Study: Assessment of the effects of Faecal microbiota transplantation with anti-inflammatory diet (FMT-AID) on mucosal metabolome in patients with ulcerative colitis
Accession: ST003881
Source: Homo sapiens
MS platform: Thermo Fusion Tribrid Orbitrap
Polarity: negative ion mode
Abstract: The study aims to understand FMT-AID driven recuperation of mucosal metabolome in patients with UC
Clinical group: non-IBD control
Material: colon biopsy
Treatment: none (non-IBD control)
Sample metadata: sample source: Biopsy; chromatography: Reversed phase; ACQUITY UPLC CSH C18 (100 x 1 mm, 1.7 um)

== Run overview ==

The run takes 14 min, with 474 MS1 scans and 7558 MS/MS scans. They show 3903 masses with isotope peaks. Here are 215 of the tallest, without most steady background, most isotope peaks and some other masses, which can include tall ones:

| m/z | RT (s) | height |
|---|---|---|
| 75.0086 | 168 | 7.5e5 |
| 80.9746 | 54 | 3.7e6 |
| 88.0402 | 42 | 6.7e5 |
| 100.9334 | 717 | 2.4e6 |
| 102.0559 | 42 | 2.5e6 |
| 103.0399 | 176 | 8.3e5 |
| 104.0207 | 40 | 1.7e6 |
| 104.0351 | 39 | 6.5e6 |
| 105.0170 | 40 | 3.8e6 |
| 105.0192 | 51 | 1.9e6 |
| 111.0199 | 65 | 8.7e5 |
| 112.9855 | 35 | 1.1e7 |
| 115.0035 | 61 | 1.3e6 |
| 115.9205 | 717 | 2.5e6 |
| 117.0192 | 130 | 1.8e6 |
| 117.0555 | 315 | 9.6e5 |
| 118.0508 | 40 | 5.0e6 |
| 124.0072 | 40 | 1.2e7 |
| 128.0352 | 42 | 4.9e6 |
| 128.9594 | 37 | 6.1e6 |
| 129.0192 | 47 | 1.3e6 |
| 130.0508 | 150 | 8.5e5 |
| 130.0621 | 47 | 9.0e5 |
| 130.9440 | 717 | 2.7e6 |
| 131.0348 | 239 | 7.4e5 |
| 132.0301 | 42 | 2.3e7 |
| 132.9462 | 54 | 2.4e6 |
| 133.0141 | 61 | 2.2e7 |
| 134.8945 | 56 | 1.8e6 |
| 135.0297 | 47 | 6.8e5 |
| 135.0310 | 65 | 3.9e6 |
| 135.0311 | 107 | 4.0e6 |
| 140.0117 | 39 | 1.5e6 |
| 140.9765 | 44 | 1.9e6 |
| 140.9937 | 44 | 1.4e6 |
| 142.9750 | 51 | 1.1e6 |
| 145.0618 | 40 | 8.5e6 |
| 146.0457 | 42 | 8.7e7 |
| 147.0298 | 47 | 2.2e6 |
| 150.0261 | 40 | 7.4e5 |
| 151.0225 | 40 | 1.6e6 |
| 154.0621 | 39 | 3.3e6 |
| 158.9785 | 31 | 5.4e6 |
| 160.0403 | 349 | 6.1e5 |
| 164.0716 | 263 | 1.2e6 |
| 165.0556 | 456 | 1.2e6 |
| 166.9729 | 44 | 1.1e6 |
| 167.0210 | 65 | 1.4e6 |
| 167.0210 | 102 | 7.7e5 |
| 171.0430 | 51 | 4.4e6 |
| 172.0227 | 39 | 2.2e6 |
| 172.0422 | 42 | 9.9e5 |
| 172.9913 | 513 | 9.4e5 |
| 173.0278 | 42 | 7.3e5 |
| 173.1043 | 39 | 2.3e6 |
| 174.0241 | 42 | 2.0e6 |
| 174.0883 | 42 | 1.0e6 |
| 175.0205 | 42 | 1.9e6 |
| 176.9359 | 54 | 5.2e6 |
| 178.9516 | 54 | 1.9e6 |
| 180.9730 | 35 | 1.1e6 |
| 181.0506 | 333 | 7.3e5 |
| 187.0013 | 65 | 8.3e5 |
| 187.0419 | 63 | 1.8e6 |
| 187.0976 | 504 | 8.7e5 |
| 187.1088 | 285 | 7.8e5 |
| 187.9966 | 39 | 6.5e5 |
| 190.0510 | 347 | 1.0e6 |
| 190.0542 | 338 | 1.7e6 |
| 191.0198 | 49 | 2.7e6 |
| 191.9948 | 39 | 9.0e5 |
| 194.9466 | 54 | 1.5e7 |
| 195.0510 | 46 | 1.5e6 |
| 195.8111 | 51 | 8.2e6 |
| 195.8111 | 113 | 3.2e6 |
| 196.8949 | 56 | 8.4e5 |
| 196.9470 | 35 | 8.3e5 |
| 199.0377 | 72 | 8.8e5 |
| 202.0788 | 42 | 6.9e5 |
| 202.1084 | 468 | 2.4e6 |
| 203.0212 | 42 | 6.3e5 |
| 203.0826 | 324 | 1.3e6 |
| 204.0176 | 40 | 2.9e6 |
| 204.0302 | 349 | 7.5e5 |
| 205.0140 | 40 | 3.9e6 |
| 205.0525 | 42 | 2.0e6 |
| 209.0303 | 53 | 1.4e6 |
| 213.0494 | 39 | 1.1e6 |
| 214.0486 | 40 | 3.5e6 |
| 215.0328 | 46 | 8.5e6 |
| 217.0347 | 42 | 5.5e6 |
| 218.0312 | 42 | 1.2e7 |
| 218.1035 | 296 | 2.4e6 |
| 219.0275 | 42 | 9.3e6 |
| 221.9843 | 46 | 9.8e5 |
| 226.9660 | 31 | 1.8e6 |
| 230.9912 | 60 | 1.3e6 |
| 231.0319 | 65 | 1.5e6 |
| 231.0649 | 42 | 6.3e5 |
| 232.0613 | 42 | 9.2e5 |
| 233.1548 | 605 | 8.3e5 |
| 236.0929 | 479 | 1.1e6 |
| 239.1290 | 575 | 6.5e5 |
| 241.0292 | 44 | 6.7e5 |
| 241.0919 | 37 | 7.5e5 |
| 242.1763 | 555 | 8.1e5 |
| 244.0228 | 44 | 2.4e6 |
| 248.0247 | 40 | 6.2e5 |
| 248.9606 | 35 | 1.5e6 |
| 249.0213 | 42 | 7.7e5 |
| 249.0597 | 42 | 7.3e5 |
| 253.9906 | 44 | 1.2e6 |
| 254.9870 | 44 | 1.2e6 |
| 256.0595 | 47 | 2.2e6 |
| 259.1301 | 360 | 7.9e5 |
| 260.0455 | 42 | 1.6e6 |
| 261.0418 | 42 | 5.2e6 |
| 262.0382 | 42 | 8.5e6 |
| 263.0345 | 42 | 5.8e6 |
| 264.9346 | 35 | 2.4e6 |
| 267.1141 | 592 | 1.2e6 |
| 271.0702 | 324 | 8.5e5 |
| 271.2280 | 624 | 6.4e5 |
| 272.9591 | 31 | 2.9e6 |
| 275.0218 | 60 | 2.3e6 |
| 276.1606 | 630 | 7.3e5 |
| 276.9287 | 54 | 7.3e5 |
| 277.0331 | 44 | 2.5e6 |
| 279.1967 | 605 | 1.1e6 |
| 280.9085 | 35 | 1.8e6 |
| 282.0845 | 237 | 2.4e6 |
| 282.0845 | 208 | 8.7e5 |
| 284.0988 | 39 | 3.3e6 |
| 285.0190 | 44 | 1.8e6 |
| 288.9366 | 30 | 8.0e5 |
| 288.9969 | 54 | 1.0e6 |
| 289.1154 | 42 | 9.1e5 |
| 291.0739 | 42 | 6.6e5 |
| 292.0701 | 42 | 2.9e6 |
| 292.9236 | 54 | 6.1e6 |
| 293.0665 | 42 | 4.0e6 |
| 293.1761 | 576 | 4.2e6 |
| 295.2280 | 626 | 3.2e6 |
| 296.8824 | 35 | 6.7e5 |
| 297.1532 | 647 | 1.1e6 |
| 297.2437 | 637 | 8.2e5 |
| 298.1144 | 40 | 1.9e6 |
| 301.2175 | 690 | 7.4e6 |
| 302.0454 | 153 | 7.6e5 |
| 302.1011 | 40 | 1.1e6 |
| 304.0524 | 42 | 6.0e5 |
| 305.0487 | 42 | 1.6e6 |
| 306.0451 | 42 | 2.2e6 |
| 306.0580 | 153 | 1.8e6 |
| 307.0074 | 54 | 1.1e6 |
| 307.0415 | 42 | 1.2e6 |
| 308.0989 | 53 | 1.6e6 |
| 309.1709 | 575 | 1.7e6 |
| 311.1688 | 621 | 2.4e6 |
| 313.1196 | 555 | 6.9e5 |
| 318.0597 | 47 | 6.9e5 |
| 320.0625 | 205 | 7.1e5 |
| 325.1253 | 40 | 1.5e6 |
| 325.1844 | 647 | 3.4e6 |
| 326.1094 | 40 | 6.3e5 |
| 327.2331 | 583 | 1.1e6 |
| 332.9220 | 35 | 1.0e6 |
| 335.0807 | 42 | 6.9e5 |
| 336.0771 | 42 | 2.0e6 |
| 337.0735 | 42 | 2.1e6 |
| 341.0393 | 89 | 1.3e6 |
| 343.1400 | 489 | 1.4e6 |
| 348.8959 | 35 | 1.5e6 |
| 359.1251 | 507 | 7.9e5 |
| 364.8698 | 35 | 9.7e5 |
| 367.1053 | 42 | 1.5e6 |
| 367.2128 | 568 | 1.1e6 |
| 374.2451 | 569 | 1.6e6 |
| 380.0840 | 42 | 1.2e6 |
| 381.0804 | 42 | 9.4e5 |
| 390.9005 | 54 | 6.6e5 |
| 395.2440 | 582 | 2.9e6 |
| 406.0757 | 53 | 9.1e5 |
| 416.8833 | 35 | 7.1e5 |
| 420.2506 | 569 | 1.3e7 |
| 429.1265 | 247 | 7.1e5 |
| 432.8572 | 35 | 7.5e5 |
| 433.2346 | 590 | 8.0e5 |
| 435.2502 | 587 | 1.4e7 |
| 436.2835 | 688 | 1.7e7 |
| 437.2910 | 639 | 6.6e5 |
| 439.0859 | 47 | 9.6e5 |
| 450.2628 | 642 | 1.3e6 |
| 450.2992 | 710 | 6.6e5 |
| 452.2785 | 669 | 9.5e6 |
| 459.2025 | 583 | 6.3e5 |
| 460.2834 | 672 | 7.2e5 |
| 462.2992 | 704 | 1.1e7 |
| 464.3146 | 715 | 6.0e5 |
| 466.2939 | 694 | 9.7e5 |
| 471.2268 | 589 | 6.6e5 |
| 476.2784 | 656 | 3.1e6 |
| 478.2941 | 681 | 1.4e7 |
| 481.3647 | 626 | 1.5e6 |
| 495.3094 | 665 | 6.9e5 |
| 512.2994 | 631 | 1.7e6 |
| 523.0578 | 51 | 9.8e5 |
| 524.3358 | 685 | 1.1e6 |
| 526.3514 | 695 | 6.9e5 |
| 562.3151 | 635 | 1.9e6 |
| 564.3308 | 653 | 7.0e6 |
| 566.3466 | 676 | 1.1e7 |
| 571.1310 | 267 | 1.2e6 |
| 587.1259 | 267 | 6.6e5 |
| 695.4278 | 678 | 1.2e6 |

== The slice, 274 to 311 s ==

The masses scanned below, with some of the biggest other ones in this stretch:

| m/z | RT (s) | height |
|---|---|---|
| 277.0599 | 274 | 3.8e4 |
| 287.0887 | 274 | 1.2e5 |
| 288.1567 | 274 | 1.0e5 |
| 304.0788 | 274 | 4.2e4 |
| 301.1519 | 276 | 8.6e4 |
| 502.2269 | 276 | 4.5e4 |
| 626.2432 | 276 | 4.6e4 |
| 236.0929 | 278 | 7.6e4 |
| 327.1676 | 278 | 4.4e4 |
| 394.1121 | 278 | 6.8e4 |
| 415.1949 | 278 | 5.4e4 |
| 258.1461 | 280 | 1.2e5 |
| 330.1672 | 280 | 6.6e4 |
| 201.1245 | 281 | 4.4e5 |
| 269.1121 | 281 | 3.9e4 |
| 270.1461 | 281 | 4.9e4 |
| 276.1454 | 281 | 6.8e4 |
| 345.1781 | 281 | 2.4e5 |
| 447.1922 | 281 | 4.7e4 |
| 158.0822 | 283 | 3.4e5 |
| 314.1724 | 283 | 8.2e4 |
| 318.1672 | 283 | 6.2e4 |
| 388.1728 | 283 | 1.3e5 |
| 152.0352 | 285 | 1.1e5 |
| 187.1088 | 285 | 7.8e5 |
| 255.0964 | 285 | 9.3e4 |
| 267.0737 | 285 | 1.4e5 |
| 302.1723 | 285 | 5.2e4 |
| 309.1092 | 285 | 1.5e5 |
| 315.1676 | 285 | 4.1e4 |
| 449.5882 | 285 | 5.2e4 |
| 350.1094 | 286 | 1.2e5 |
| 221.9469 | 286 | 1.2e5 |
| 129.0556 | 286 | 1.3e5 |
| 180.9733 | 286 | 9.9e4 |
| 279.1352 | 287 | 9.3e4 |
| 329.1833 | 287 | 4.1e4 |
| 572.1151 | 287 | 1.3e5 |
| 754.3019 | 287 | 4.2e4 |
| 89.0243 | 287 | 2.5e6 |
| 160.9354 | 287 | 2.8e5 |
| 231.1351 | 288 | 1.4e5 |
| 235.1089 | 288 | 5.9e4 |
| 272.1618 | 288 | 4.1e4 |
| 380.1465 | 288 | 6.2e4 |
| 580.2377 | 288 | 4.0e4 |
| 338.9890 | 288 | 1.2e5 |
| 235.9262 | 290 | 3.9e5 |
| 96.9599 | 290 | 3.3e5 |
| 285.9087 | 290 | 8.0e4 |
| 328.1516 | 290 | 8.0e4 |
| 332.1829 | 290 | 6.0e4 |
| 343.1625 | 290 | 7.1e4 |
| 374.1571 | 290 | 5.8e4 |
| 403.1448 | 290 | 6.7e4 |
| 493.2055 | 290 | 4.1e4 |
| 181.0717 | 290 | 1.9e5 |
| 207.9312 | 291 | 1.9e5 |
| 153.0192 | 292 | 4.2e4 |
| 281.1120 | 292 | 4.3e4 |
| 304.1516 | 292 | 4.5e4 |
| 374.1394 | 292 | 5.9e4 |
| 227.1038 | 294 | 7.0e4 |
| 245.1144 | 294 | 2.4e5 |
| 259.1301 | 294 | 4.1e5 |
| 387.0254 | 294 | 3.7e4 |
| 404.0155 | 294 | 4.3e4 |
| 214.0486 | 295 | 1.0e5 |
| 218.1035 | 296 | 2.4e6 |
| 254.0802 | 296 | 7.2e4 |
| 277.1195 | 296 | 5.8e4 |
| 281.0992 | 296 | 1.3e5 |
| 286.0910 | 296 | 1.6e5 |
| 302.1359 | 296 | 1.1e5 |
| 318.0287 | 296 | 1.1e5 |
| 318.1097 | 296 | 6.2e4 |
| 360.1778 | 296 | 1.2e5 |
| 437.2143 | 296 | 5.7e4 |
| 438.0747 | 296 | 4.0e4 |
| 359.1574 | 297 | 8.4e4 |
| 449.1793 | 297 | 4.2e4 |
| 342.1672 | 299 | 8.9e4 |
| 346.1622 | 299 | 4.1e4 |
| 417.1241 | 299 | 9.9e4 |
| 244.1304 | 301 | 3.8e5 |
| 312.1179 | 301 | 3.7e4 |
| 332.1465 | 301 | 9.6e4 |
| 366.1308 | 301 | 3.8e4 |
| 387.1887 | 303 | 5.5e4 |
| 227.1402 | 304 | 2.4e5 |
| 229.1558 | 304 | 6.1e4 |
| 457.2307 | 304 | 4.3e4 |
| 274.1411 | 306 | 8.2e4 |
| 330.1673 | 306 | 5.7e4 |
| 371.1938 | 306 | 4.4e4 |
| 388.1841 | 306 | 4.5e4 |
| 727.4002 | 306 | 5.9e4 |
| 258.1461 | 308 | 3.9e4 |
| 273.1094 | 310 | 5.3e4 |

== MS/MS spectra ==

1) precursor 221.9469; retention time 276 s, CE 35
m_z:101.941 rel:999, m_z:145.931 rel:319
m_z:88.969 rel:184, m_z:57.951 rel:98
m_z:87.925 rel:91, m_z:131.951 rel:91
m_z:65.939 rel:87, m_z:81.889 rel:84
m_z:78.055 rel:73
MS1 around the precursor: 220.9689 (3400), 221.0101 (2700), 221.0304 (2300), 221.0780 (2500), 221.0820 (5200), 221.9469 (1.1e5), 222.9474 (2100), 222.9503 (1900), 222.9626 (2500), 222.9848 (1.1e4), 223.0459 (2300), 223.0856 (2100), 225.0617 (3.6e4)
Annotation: Reads as inorganic or metal-containing ion.

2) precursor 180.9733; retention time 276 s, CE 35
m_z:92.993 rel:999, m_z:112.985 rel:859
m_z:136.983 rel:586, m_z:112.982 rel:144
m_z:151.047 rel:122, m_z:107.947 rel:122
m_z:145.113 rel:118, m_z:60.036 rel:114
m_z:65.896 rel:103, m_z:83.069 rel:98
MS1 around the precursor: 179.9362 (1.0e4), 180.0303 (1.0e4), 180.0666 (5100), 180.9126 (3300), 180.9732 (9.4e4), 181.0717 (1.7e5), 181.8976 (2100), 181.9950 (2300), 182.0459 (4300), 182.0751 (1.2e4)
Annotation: Reads as inorganic or metal-containing ion. This scan alone may not settle the call. The spectrum may be mixed.

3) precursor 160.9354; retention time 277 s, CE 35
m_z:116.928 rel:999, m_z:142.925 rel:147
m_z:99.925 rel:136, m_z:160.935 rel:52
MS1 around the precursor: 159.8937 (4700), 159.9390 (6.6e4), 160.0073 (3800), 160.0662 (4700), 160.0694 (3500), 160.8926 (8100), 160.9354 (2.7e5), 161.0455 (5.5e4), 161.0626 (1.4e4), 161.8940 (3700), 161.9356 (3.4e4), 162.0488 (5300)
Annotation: Reads as inorganic or metal-containing ion.

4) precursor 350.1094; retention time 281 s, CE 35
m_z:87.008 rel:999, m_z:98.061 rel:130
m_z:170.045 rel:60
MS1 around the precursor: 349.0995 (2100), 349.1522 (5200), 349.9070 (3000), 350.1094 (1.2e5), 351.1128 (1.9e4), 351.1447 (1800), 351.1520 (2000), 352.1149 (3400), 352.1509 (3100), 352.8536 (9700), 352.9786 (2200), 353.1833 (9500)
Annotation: Likely formula C13H21NO10 ([M-H]-, ion C13H20NO10-).
Candidates for C13H21NO10 [M-H]-, with the chance of each: N-Acetyl-9-O-acetylneuraminic acid, CC(=O)NC1C(O)CC(O)(C(=O)O)OC1C(O)C(O)COC(C)=O 47% | 7-O-Acetyl-N-acetylneuraminic acid, CC(=O)NC1C(O)CC(O)(C(=O)O)OC1C(OC(C)=O)C(O)CO 10% | CC(=O)NC(C(O)CC(=O)C(=O)O)C(O)C(O)C(O)COC(C)=O 5% | CC(=O)NC1C(O)CC(O)(C(=O)O)OC1C(O)C(CO)OC(C)=O 4% | CC(=O)NC1C(OC(C)=O)CC(O)(C(=O)O)OC1C(O)C(O)CO 3% | other 31%
Assigned peaks: m/z 87.008 C3H3O3- | m/z 98.061 C5H8NO- | m/z 170.045 C7H8NO4- (loss of C6H12O6)

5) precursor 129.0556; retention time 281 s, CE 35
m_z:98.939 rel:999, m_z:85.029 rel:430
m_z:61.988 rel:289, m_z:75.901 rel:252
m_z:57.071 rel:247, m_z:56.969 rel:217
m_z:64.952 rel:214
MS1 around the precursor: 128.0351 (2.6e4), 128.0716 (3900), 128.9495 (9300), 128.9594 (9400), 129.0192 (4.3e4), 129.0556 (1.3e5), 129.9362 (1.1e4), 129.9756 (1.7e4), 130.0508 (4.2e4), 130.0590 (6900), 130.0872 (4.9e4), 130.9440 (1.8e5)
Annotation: Ion formula probably C6H9O3-. Much of the strong signal is not assigned to this ion.

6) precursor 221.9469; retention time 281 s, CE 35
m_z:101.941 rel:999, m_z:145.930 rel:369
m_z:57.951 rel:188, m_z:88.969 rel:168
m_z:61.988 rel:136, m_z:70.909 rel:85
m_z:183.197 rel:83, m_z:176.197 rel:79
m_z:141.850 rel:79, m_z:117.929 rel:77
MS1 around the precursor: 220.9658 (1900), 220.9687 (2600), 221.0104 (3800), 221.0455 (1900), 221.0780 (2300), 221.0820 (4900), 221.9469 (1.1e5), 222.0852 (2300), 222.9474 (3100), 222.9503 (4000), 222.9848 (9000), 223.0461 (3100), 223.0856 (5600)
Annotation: Reads as inorganic or metal-containing ion.

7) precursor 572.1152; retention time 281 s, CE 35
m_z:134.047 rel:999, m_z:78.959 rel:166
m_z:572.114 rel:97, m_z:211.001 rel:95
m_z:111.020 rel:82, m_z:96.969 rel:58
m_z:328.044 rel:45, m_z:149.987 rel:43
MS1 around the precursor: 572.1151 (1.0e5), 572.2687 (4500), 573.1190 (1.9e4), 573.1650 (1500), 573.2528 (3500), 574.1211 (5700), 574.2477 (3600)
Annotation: Likely formula C19H24N7O12P ([M-H]-, ion C19H23N7O12P-).
Candidates for C19H24N7O12P [M-H]-, with the chance of each: Nc1ncnc2c1ncn2C1OC(CO)C(OP(=O)(O)OCC2OC(n3ccc(=O)[nH]c3=O)C(O)C2O)C1O 48% | Uridylyladenosine, Nc1ncnc2c1ncn2C1OC(COP(=O)(O)OC2C(CO)OC(n3ccc(=O)[nH]c3=O)C2O)C(O)C1O 15% | Nc1ncnc2c1ncn2C1OC(CO)C(O)C1OP(=O)(O)OCC1OC(n2ccc(=O)[nH]c2=O)C(O)C1O 7% | Nc1ncnc2c1ncn2C1OC(COP(=O)(O)OC2C(O)C(CO)OC2n2ccc(O)nc2=O)C(O)C1O 5% | other 25%
Assigned peaks: m/z 78.959 O3P- | m/z 96.969 H2O4P- | m/z 111.020 C4H3N2O2- | m/z 134.047 C5H4N5- | m/z 211.001 C5H8O7P- | m/z 328.044 C10H11N5O6P- | m/z 572.114 C19H23N7O12P- precursor

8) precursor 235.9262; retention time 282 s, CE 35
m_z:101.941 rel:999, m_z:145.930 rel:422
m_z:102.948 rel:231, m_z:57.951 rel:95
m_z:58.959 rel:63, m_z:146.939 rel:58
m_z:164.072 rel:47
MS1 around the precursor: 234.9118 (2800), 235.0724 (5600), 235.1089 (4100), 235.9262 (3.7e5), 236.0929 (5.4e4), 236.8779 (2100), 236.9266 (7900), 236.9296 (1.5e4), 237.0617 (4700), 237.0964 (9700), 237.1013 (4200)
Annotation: Reads as inorganic or metal-containing ion.

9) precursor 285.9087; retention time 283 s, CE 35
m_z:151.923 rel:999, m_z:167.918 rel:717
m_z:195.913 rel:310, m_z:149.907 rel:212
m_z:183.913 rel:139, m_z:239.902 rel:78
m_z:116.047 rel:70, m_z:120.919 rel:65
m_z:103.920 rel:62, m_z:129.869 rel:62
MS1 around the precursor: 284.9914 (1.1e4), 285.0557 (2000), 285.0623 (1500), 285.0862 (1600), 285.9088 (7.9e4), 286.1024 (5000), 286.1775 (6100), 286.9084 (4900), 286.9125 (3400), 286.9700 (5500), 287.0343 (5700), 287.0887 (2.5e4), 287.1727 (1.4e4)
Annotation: Reads as inorganic or metal-containing ion.

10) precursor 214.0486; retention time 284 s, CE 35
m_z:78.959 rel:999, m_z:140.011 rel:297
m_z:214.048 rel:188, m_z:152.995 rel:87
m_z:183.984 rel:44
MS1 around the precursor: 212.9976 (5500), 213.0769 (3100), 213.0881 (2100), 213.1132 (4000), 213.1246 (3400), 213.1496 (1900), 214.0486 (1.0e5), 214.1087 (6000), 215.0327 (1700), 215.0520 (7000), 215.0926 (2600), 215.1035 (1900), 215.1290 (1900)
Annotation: Composition C5H13NO6P-; not identified further. Class: Glycerophospholipids.
Assigned peaks: m/z 78.959 O3P- (loss of C5H13NO3) | m/z 140.011 C2H7NO4P- (loss of C3H6O2) | m/z 152.995 C3H6O5P- (loss of C2H7NO) | m/z 214.048 C5H13NO6P- precursor

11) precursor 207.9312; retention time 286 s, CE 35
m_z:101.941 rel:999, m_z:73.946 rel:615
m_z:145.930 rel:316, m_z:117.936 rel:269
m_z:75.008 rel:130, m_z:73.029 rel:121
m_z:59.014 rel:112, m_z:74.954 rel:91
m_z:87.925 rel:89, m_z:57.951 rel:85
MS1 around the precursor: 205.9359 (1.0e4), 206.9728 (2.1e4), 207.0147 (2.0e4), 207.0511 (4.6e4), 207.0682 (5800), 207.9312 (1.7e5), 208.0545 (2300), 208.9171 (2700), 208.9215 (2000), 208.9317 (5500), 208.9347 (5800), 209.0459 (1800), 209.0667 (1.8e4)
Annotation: Reads as inorganic or metal-containing ion.

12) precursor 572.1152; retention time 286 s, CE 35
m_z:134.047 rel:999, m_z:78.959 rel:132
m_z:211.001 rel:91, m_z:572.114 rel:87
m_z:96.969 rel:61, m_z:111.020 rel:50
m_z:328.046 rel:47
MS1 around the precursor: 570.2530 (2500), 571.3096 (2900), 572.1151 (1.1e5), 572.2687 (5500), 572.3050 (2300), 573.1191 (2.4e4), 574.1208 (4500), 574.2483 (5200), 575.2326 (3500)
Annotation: Likely formula C19H24N7O12P ([M-H]-, ion C19H23N7O12P-).
Candidates for C19H24N7O12P [M-H]-, with the chance of each: Nc1ncnc2c1ncn2C1OC(CO)C(OP(=O)(O)OCC2OC(n3ccc(=O)[nH]c3=O)C(O)C2O)C1O 48% | Uridylyladenosine, Nc1ncnc2c1ncn2C1OC(COP(=O)(O)OC2C(CO)OC(n3ccc(=O)[nH]c3=O)C2O)C(O)C1O 15% | Nc1ncnc2c1ncn2C1OC(CO)C(O)C1OP(=O)(O)OCC1OC(n2ccc(=O)[nH]c2=O)C(O)C1O 7% | Nc1ncnc2c1ncn2C1OC(COP(=O)(O)OC2C(O)C(CO)OC2n2ccc(O)nc2=O)C(O)C1O 5% | other 25%
Assigned peaks: m/z 78.959 O3P- | m/z 96.969 H2O4P- | m/z 111.020 C4H3N2O2- | m/z 134.047 C5H4N5- | m/z 572.114 C19H23N7O12P- precursor

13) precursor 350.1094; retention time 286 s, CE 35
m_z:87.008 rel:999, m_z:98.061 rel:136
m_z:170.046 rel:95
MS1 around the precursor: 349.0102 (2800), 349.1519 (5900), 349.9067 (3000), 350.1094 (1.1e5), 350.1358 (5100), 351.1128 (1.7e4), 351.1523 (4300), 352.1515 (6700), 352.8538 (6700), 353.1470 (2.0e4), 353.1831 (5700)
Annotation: Likely formula C13H21NO10 ([M-H]-, ion C13H20NO10-).
Candidates for C13H21NO10 [M-H]-, with the chance of each: N-Acetyl-9-O-acetylneuraminic acid, CC(=O)NC1C(O)CC(O)(C(=O)O)OC1C(O)C(O)COC(C)=O 47% | 7-O-Acetyl-N-acetylneuraminic acid, CC(=O)NC1C(O)CC(O)(C(=O)O)OC1C(OC(C)=O)C(O)CO 10% | CC(=O)NC(C(O)CC(=O)C(=O)O)C(O)C(O)C(O)COC(C)=O 5% | CC(=O)NC1C(O)CC(O)(C(=O)O)OC1C(O)C(CO)OC(C)=O 4% | CC(=O)NC1C(OC(C)=O)CC(O)(C(=O)O)OC1C(O)C(O)CO 3% | other 31%
Assigned peaks: m/z 87.008 C3H3O3- | m/z 98.061 C5H8NO- | m/z 170.046 C7H8NO4- (loss of C6H12O6)

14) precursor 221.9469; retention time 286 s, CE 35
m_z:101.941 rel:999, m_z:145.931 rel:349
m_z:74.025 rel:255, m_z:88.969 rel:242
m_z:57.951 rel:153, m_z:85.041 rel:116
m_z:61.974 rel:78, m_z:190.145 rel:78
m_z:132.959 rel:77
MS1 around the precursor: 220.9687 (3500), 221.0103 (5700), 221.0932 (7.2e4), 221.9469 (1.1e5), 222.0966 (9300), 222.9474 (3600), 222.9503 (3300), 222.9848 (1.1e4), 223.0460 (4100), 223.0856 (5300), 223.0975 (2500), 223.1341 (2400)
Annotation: Reads as inorganic or metal-containing ion.

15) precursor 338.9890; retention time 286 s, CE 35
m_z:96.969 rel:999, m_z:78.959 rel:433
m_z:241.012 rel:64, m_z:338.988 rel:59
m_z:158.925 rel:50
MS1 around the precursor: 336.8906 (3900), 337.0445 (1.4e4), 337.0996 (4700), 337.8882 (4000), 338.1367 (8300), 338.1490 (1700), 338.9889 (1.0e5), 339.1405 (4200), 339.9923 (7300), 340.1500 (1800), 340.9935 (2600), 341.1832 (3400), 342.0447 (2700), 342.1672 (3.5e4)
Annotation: Likely formula C6H14O12P2 ([M-H]-, ion C6H13O12P2-).
Assigned peaks: m/z 78.959 O3P- | m/z 96.969 H2O4P- | m/z 241.012 C6H10O8P- (loss of H3PO4) | m/z 338.988 C6H13O12P2- precursor

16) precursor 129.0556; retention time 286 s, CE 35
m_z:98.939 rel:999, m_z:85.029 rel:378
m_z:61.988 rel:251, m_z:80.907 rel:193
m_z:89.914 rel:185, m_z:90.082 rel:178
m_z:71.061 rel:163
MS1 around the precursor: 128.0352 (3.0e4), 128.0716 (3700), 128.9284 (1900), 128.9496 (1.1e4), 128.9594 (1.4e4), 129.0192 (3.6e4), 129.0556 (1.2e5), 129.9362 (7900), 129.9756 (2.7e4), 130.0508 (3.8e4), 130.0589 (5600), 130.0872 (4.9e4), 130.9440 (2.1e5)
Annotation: Ion formula probably C6H9O3-. Much of the strong signal is not assigned to this ion.

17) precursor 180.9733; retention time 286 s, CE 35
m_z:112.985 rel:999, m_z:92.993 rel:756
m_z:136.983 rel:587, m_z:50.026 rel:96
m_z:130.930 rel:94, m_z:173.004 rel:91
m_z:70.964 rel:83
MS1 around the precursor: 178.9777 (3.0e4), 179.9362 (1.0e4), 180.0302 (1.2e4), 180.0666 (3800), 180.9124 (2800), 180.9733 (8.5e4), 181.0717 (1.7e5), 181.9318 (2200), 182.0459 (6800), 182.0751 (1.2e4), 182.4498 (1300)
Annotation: Reads as inorganic or metal-containing ion. The spectrum may be mixed.

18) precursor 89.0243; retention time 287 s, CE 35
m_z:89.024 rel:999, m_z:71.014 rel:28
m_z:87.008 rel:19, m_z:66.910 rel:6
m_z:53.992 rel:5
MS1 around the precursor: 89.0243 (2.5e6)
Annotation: Likely formula C3H6O3 ([M-H]-, ion C3H5O3-).

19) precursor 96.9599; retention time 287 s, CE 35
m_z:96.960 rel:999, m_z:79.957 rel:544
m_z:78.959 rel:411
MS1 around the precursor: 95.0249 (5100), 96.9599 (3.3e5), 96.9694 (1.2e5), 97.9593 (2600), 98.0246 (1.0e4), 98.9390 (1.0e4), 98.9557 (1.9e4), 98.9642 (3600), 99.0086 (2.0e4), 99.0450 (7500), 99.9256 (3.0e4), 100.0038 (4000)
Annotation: Reads as inorganic or metal-containing ion.

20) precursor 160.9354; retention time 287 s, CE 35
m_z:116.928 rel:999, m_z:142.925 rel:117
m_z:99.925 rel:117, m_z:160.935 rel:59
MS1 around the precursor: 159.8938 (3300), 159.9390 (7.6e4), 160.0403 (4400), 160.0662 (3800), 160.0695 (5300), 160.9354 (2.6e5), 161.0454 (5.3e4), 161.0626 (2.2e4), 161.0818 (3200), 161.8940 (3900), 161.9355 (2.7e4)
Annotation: Reads as inorganic or metal-containing ion.

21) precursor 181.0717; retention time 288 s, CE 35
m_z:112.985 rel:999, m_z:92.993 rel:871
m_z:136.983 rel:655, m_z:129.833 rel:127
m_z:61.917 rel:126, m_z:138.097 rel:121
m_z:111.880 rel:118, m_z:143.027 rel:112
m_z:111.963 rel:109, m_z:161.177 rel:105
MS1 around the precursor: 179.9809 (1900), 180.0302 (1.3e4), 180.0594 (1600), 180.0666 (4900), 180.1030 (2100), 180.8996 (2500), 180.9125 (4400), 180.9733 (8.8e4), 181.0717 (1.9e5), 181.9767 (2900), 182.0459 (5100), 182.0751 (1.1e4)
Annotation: Ion formula probably C6H13O6-. Much of the strong signal is not assigned to this ion.

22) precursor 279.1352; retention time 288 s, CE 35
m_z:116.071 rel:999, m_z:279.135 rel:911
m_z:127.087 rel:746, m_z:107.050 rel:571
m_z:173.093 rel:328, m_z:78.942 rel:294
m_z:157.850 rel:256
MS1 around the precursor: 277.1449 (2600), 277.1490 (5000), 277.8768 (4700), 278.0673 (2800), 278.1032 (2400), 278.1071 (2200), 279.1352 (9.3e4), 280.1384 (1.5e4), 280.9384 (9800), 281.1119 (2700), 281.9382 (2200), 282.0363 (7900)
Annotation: Likely Tyrosyl-Valine, CC(C)C(NC(=O)C(N)Cc1ccc(O)cc1)C(=O)O or a close isomer (C14H20N2O4, [M-H]-). Class: Carboxylic acids and derivatives.
Assigned peaks: m/z 107.050 C7H7O- (loss of C7H12N2O3) | m/z 116.071 C5H10NO2- (loss of C9H9NO2) | m/z 127.087 C6H11N2O- (loss of C8H8O3) | m/z 173.093 C7H13N2O3- (loss of C7H6O) | m/z 279.135 C14H19N2O4- precursor

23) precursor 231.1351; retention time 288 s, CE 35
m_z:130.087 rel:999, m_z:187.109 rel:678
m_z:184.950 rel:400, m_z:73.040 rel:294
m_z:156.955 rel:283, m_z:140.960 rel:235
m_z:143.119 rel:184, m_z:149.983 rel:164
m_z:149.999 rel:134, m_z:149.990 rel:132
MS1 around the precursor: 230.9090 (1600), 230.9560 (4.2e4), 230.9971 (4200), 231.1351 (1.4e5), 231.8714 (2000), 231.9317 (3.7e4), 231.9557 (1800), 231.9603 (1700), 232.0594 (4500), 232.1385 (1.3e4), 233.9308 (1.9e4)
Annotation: Likely formula C10H20N2O4 ([M-H]-, ion C10H19N2O4-). Class: Carboxylic acids and derivatives.
Candidates for C10H20N2O4 [M-H]-, with the chance of each: Threonylleucine, CC(C)CC(NC(=O)C(N)C(C)O)C(=O)O 18% | Thr-Ile, CCC(C)C(NC(=O)C(N)C(C)O)C(=O)O 16% | other 66%
Assigned peaks: m/z 73.040 C2H5N2O- (loss of C8H14O3) | m/z 130.087 C6H12NO2- (loss of C4H7NO2) | m/z 143.119 C7H15N2O- (loss of C3H4O3) | m/z 187.109 C8H15N2O3- (loss of C2H4O)

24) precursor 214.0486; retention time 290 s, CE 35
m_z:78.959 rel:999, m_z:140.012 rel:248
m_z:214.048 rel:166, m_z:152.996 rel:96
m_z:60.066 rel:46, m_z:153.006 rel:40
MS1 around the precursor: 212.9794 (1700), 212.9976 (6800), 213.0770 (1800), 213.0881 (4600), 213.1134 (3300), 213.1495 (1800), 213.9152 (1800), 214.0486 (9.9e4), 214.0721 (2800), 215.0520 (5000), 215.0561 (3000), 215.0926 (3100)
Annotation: Composition C5H13NO6P-; not identified further.
Assigned peaks: m/z 78.959 O3P- (loss of C5H13NO3) | m/z 140.012 C2H7NO4P- (loss of C3H6O2) | m/z 152.996 C3H6O5P- (loss of C2H7NO) | m/z 214.048 C5H13NO6P- precursor

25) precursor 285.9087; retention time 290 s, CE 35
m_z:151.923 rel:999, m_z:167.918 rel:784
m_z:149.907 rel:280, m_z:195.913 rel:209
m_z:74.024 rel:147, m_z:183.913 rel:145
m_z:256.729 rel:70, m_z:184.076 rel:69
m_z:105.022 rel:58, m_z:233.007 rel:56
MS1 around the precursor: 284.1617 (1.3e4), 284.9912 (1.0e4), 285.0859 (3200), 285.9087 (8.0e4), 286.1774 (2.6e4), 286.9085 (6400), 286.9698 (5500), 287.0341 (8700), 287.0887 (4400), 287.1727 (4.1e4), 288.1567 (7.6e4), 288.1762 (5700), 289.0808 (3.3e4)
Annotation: Reads as inorganic or metal-containing ion.

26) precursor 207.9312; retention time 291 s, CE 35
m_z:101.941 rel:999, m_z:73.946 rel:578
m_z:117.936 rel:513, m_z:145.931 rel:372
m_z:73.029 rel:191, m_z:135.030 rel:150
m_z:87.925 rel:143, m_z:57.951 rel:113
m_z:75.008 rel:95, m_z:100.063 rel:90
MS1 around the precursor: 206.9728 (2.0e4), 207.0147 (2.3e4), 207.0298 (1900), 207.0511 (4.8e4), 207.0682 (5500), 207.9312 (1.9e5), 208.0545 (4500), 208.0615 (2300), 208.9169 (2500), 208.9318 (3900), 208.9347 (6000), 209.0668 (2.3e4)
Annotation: Reads as inorganic or metal-containing ion.

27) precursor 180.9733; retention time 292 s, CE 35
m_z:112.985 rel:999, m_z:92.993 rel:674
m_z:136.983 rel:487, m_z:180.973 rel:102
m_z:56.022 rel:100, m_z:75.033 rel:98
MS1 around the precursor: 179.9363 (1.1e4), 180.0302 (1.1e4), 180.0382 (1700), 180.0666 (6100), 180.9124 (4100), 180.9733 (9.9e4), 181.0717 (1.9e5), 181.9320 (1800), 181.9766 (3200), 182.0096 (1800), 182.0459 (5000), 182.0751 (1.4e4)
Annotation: Reads as inorganic or metal-containing ion. The spectrum may be mixed.

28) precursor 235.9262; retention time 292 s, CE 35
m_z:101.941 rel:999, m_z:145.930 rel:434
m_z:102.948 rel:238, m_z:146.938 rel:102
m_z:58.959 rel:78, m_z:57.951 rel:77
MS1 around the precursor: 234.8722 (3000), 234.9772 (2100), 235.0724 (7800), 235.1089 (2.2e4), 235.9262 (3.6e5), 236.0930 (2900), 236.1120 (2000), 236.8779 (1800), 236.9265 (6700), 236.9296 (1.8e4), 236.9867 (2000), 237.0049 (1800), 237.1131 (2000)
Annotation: Reads as inorganic or metal-containing ion.

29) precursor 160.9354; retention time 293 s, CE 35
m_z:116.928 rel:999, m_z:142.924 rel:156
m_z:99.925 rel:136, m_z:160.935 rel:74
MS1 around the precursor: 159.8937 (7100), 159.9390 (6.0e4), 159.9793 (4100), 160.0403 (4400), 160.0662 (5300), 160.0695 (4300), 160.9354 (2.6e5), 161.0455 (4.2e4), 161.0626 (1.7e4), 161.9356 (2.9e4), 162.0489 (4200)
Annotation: Reads as inorganic or metal-containing ion.

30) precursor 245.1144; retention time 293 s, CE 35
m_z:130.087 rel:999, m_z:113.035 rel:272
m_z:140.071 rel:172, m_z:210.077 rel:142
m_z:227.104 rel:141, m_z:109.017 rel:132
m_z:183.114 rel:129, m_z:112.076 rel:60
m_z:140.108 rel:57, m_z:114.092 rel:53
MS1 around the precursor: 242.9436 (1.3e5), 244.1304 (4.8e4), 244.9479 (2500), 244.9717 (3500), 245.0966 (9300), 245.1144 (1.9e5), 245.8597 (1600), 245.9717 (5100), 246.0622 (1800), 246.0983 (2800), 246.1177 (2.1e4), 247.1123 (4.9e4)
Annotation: Likely formula C10H18N2O5 ([M-H]-, ion C10H17N2O5-).
Candidates for C10H18N2O5 [M-H]-, with the chance of each: aspartylleucine, CC(C)CC(NC(=O)C(N)CC(=O)O)C(=O)O 16% | Asp-Ile, CCC(C)C(NC(=O)C(N)CC(=O)O)C(=O)O 14% | other 70%
Assigned peaks: m/z 109.017 C5H3NO2-• | m/z 112.076 C6H10NO- (loss of C4H7NO4) | m/z 113.035 C4H5N2O2- (loss of C6H12O3) | m/z 114.092 C6H12NO- (loss of C4H5NO4) | m/z 130.087 C6H12NO2- (loss of C4H5NO3) | m/z 140.071 C7H10NO2- (loss of C3H7NO3) | m/z 140.108 C8H14NO- (loss of C2H3NO4) | m/z 183.114 C9H15N2O2- (loss of CH2O3) | m/z 210.077 C10H12NO4- (loss of H2O + NH3) | m/z 227.104 C10H15N2O4- (loss of H2O)

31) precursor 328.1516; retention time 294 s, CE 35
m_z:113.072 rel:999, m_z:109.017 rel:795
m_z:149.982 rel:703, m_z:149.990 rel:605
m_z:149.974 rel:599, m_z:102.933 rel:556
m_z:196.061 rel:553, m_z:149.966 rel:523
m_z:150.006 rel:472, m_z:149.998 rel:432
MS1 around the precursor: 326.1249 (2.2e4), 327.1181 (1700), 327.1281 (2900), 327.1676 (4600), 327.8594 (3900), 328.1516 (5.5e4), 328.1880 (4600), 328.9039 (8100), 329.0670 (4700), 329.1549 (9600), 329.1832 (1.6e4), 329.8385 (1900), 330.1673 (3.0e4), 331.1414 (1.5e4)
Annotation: Ion formula probably C14H22N3O6-. This ion alone may not settle the call.

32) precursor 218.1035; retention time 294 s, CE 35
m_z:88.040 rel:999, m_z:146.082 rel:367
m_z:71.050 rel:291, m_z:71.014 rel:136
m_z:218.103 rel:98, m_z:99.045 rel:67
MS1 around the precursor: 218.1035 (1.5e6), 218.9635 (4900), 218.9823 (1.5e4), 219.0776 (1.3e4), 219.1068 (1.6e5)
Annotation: [M-H]- of pantothenic acid (C9H17NO5); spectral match. CC(C)(CO)C(O)C(=O)NCCC(=O)O.
Assigned peaks: m/z 71.014 C3H3O2- (loss of C6H13NO3) | m/z 71.050 C4H7O- (loss of C5H9NO4) | m/z 88.040 C3H6NO2- (loss of C6H10O3) | m/z 99.045 C5H7O2- (loss of C4H9NO3) | m/z 146.082 C6H12NO3- (loss of C3H4O2) | m/z 218.103 C9H16NO5- precursor

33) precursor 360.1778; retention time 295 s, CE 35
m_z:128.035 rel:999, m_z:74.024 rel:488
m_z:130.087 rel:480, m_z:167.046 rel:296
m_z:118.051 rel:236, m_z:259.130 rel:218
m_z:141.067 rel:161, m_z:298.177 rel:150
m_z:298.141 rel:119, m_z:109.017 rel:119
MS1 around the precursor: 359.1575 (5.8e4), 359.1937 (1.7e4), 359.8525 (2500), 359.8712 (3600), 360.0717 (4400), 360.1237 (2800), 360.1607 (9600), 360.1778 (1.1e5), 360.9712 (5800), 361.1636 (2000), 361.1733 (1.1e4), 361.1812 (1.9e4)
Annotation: Likely formula C15H27N3O7 ([M-H]-, ion C15H26N3O7-).
Assigned peaks: m/z 74.024 C2H4NO2- | m/z 109.017 C5H3NO2-• | m/z 118.051 C4H8NO3- | m/z 128.035 C5H6NO3- | m/z 130.087 C6H12NO2- | m/z 141.067 C6H9N2O2- | m/z 167.046 C7H7N2O3- (loss of C8H19NO4) | m/z 259.130 C11H19N2O5- (loss of C4H7NO2) | m/z 298.141 C13H20N3O5- (loss of C2H6O2) | m/z 298.177 C14H24N3O4- (loss of CH2O3)

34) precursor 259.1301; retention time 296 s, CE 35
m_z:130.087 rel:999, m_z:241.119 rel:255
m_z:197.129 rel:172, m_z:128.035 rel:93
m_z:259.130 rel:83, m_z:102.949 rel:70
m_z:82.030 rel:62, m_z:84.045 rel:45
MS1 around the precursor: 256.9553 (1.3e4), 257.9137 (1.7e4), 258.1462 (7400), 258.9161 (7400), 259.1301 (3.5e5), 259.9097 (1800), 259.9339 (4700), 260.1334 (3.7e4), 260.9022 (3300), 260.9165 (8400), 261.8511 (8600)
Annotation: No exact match. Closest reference: 2-(3-carboxypropanoylamino)-3-methylpentanoic acid, CCC(C)C(N=C(O)CCC(=O)O)C(=O)O ([M-H]- 230.1034), shifted by +29.0265 (+CH3N). That gives C11H20N2O5 ([M-H]-). The scaffold is a hypothesis.
Assigned peaks: m/z 82.030 C4H4NO- (loss of C7H15NO4) | m/z 84.045 C4H6NO- (loss of C7H13NO4) | m/z 128.035 C5H6NO3- (loss of C6H13NO2) | m/z 130.087 C6H12NO2- (loss of C5H7NO3) | m/z 197.129 C10H17N2O2- (loss of CH2O3) | m/z 241.119 C11H17N2O4- (loss of H2O) | m/z 259.130 C11H19N2O5- precursor

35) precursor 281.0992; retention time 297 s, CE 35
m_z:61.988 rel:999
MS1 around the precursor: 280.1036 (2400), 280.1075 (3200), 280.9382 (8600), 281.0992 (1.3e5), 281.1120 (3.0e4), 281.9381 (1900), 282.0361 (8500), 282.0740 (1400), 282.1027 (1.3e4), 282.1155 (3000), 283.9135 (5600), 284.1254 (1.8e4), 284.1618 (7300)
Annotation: Appears at about the same time as scan 32, and the two masses fit one molecule, C9H17NO5, as [M-H]- there and [M+NO3]- here. So this ion is probably C9H17N2O8-.

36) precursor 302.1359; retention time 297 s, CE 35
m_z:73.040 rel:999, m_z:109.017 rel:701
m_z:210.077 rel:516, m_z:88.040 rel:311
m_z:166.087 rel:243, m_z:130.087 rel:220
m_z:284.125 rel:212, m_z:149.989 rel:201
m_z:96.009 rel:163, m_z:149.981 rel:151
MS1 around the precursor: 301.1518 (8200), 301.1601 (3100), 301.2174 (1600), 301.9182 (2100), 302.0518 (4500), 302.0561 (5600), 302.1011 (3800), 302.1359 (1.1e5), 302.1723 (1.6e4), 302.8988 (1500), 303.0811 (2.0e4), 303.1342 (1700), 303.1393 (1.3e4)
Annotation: Ion formula probably C12H20N3O6-.
Candidates for C12H21N3O6 [M-H]-, with the chance of each: Glycyl-alpha-amino-epsilon-pimelyl-alanine, CC(NC(=O)CCCCC(NC(=O)CN)C(=O)O)C(=O)O 16% | Gly-Asp-Ile, CCC(C)C(NC(=O)C(CC(=O)O)NC(=O)CN)C(=O)O 12% | Gly-Asp-Leu, CC(C)CC(NC(=O)C(CC(=O)O)NC(=O)CN)C(=O)O 11% | other 61%
Assigned peaks: m/z 73.040 C2H5N2O- | m/z 88.040 C3H6NO2- | m/z 96.009 C4H2NO2- | m/z 109.017 C5H3NO2-• | m/z 130.087 C6H12NO2- (loss of C6H8N2O4) | m/z 166.087 C9H12NO2- (loss of C3H8N2O4) | m/z 210.077 C10H12NO4- (loss of C2H8N2O2) | m/z 284.125 C12H18N3O5- (loss of H2O)

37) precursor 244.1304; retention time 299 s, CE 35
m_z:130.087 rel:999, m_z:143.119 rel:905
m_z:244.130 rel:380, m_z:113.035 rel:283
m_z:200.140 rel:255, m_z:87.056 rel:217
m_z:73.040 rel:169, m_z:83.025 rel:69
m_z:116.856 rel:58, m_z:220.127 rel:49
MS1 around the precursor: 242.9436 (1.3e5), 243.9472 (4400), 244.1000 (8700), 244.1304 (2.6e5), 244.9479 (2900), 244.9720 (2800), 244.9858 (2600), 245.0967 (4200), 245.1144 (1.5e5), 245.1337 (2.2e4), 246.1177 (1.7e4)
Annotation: Level 3: related to the [M-H]- ion of Gly-Gly-Gly, NCC(=O)NCC(=O)NCC(=O)O, with +C4H8 (+56.0626 Da). Formula C10H19N3O4, [M-H]-. The formula is firmer than the structure.
Assigned peaks: m/z 73.040 C2H5N2O- (loss of C8H13NO3) | m/z 83.025 C3H3N2O- (loss of C7H15NO3) | m/z 87.056 C3H7N2O- (loss of C7H11NO3) | m/z 113.035 C4H5N2O2- (loss of C6H13NO2) | m/z 130.087 C6H12NO2- (loss of C4H6N2O2) | m/z 143.119 C7H15N2O- (loss of C3H3NO3) | m/z 200.140 C9H18N3O2- (loss of CO2) | m/z 244.130 C10H18N3O4- precursor

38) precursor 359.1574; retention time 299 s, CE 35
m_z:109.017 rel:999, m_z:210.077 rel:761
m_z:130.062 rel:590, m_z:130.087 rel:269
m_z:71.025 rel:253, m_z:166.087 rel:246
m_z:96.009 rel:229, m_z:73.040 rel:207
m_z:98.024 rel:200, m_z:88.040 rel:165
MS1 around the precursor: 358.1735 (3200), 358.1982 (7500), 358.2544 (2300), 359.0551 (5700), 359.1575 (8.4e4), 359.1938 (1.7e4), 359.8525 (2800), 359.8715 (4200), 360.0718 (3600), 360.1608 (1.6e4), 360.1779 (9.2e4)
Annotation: Formula candidates: C14H23N4O7-, score 0.64. The first would be C14H24N4O7 as [M-H]-. If C14H23N4O7-: fragments: 210.077 C10H12NO4-, 166.087 C9H12NO2-, 130.087 C6H12NO2-, 130.062 C4H8N3O2-, 98.024 C4H4NO2-, 96.009 C4H2NO2-, 88.040 C3H6NO2-, 73.040 C2H5N2O-, 71.025 C2H3N2O-.

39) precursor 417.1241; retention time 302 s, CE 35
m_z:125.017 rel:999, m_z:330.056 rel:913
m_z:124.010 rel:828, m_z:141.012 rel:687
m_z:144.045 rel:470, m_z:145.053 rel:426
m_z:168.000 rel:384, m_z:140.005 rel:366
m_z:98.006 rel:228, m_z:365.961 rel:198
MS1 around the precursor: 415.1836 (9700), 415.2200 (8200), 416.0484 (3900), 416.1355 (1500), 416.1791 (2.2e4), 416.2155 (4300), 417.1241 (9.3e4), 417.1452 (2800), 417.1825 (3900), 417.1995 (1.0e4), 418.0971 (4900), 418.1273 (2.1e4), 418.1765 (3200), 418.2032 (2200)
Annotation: Formula candidates: C19H21N4O5S-, score 0.85. The first would be C19H22N4O5S as [M-H]-. If C19H21N4O5S-: peaks explained: 144.045 C9H6NO-, 141.012 C5H5N2OS-, 125.017 C5H5N2S-, 98.006 C4H4NS-.

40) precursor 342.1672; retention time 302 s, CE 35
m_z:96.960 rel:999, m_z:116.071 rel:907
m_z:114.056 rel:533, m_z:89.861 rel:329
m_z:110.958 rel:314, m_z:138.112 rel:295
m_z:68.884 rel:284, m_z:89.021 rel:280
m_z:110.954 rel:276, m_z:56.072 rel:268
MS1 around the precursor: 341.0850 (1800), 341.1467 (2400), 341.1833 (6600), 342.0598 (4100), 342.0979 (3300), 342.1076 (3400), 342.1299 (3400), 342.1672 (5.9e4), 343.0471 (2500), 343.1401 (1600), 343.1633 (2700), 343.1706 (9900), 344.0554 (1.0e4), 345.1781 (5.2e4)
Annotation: Unassigned.

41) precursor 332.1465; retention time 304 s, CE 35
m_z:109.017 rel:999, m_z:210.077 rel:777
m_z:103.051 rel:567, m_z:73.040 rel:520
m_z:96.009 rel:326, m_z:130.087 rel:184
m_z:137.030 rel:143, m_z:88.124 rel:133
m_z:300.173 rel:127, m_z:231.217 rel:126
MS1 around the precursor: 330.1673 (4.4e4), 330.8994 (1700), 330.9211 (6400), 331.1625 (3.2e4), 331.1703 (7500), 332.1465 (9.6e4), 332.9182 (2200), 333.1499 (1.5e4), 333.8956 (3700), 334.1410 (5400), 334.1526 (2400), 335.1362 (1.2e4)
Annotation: Ion formula probably C13H22N3O7-. The call may need more than this one scan.
Assigned peaks: m/z 73.040 C2H5N2O- | m/z 96.009 C4H2NO2- | m/z 103.051 C3H7N2O2- | m/z 109.017 C5H3NO2-• | m/z 130.087 C6H12NO2- | m/z 210.077 C10H12NO4- (loss of C3H10N2O3)

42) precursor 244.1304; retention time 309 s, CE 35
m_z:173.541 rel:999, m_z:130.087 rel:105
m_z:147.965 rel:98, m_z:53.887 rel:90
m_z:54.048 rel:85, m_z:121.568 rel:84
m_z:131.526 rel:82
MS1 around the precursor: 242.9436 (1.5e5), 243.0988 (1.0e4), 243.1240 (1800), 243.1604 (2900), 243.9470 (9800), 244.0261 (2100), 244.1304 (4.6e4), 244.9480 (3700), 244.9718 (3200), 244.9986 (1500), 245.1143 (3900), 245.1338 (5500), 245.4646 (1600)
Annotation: Composition C10H18N3O4-; not identified further. This scan alone may not settle the call. Much of the strong signal is not assigned to this ion.

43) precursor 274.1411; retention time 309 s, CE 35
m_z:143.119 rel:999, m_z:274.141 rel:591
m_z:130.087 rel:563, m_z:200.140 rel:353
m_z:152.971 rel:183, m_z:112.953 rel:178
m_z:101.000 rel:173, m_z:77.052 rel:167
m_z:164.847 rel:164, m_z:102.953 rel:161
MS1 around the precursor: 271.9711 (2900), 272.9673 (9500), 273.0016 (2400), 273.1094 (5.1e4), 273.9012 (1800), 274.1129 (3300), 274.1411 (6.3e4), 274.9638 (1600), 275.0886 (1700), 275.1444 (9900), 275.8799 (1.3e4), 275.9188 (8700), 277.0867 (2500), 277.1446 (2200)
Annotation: Mass differences fit C2H2O3 to 200.140. Formula candidates: C11H20N3O5-, score 0.42.

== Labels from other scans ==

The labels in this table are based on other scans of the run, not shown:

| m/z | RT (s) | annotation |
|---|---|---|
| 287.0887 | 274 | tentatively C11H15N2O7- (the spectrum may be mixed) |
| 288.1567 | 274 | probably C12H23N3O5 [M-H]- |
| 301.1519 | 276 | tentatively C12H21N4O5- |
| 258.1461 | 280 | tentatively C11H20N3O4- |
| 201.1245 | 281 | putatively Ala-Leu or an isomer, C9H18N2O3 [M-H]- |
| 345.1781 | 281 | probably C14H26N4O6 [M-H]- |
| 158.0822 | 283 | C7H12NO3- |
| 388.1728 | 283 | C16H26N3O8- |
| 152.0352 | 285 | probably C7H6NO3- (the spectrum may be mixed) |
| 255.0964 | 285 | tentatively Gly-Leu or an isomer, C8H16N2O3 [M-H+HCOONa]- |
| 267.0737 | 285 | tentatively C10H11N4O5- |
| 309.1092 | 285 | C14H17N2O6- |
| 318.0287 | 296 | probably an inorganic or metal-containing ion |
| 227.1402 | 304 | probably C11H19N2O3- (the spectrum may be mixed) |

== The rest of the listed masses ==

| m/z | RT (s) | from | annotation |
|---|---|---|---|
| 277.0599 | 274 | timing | probably [M+Cl]- of the molecule that gives 287.0887 (tentatively C10H14N2O5) |
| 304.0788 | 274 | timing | probably [M+NO3]- of the molecule that gives 287.0887 (tentatively C10H14N2O5) |
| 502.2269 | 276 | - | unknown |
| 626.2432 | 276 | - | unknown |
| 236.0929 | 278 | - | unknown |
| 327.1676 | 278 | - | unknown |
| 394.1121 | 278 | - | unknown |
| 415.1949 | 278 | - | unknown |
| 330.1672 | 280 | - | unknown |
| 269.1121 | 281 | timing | probably [M-H+HCOONa]- of the molecule that gives 201.1245 (putatively Ala-Leu or an isomer) |
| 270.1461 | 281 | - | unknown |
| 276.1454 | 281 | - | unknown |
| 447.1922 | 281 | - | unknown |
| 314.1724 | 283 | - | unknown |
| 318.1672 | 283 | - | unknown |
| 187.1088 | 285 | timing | probably [M-H]- of the molecule that gives 255.0964 (tentatively Gly-Leu or an isomer) |
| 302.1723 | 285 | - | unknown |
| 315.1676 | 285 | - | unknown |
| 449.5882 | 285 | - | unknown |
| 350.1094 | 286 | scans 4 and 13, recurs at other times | probably C13H21NO10 [M-H]- (perhaps background, or a peak's tail) |
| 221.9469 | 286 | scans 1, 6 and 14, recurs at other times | probably an inorganic or metal-containing ion (perhaps background, or a peak's tail) |
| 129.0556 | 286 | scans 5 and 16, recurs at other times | tentatively C6H9O3- (the spectrum may be mixed) (perhaps background, or a peak's tail) |
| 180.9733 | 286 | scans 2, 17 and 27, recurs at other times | probably an inorganic or metal-containing ion (perhaps background, or a peak's tail) |
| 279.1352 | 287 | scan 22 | likely Tyrosyl-Valine or an isomer, C14H20N2O4 [M-H]- |
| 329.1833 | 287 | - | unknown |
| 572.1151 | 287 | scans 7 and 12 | probably C19H24N7O12P [M-H]- |
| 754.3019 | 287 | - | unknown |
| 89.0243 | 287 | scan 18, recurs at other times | probably C3H6O3 [M-H]- (perhaps background, or a peak's tail) |
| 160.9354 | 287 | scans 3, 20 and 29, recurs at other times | probably an inorganic or metal-containing ion (perhaps background, or a peak's tail) |
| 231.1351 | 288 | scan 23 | probably C10H20N2O4 [M-H]- |
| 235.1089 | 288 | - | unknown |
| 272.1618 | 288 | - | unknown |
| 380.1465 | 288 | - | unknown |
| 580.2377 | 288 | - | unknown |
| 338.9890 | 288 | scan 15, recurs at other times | probably C6H14O12P2 [M-H]- (perhaps background, or a peak's tail) |
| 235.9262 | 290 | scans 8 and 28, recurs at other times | probably an inorganic or metal-containing ion (perhaps background, or a peak's tail) |
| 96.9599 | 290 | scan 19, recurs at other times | probably an inorganic or metal-containing ion (perhaps background, or a peak's tail) |
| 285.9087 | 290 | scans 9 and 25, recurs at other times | probably an inorganic or metal-containing ion (perhaps background, or a peak's tail) |
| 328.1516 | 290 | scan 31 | tentatively C14H22N3O6- |
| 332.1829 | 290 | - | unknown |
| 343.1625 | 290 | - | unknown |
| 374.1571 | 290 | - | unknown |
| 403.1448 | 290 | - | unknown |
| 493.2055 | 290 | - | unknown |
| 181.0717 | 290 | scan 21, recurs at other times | tentatively C6H13O6- (the spectrum may be mixed) (perhaps background, or a peak's tail) |
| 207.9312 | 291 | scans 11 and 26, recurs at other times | probably an inorganic or metal-containing ion (perhaps background, or a peak's tail) |
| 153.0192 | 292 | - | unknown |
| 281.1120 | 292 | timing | probably [M+Na-2H]- of the molecule that gives 259.1301 (C11H20N2O5) |
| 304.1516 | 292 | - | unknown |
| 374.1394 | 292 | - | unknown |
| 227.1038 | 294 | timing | probably [M-H-H2O]- of the molecule that gives 245.1144 (C10H18N2O5) |
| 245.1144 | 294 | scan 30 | probably C10H18N2O5 [M-H]- |
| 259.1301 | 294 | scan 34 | probably C11H20N2O5 [M-H]- |
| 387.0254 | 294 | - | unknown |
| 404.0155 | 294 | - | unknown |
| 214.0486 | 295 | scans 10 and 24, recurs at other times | C5H13NO6P- (perhaps background, or a peak's tail) |
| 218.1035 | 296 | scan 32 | putatively pantothenic acid, C9H17NO5 [M-H]- |
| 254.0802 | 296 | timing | probably [M+Cl]- of the molecule that gives 218.1035 (putatively pantothenic acid) |
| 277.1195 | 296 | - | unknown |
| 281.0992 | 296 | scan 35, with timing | probably [M+NO3]- of the molecule that gives 218.1035 (putatively pantothenic acid) |
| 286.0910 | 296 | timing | probably [M-H+HCOONa]- of the molecule that gives 218.1035 (putatively pantothenic acid) |
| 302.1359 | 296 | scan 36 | tentatively C12H20N3O6- |
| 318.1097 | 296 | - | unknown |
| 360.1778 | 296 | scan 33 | probably C15H27N3O7 [M-H]- |
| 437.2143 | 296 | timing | probably [2M-H]- of the molecule that gives 218.1035 (putatively pantothenic acid) |
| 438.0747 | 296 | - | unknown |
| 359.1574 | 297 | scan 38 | unknown |
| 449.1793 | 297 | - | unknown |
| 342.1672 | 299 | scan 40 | unknown |
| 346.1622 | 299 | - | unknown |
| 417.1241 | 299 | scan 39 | unknown |
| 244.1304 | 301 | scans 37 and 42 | probably C10H19N3O4 [M-H]- |
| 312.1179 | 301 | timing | probably [M-H+HCOONa]- of the molecule that gives 244.1304 (C10H19N3O4) |
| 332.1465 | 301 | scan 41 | tentatively C13H22N3O7- |
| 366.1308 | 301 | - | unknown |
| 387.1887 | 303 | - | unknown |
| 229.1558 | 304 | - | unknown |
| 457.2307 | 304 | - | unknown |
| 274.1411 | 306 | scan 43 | unknown |
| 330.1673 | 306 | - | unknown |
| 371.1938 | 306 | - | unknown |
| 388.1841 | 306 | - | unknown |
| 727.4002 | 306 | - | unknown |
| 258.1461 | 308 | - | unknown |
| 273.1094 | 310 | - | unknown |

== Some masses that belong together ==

- At 274 s, 3 masses probably come from one molecule, C10H14N2O5: 287.0887 [M+HCOO]-, 277.0599 [M+Cl]- and 304.0788 [M+NO3]-.
- At 281 s, 2 masses probably come from one molecule, putatively Ala-Leu or an isomer (C9H18N2O3): 201.1245 [M-H]- and 269.1121 [M-H+HCOONa]-.
- At 285 s, 2 masses probably come from one molecule, tentatively Gly-Leu or an isomer (C8H16N2O3): 255.0964 [M-H+HCOONa]- and 187.1088 [M-H]-.
- At 294 s, 2 masses probably come from one molecule, C11H20N2O5: 259.1301 [M-H]- and 281.1120 [M+Na-2H]-.
- At 294 s, 2 masses probably come from one molecule, C10H18N2O5: 245.1144 [M-H]- and 227.1038 [M-H-H2O]-.
- At 296 s, 5 masses probably come from one molecule, putatively pantothenic acid (C9H17NO5): 218.1035 [M-H]-, 254.0802 [M+Cl]-, 281.0992 [M+NO3]-, 286.0910 [M-H+HCOONa]- and 437.2143 [2M-H]-.
- At 301 s, 2 masses probably come from one molecule, C10H19N3O4: 244.1304 [M-H]- and 312.1179 [M-H+HCOONa]-.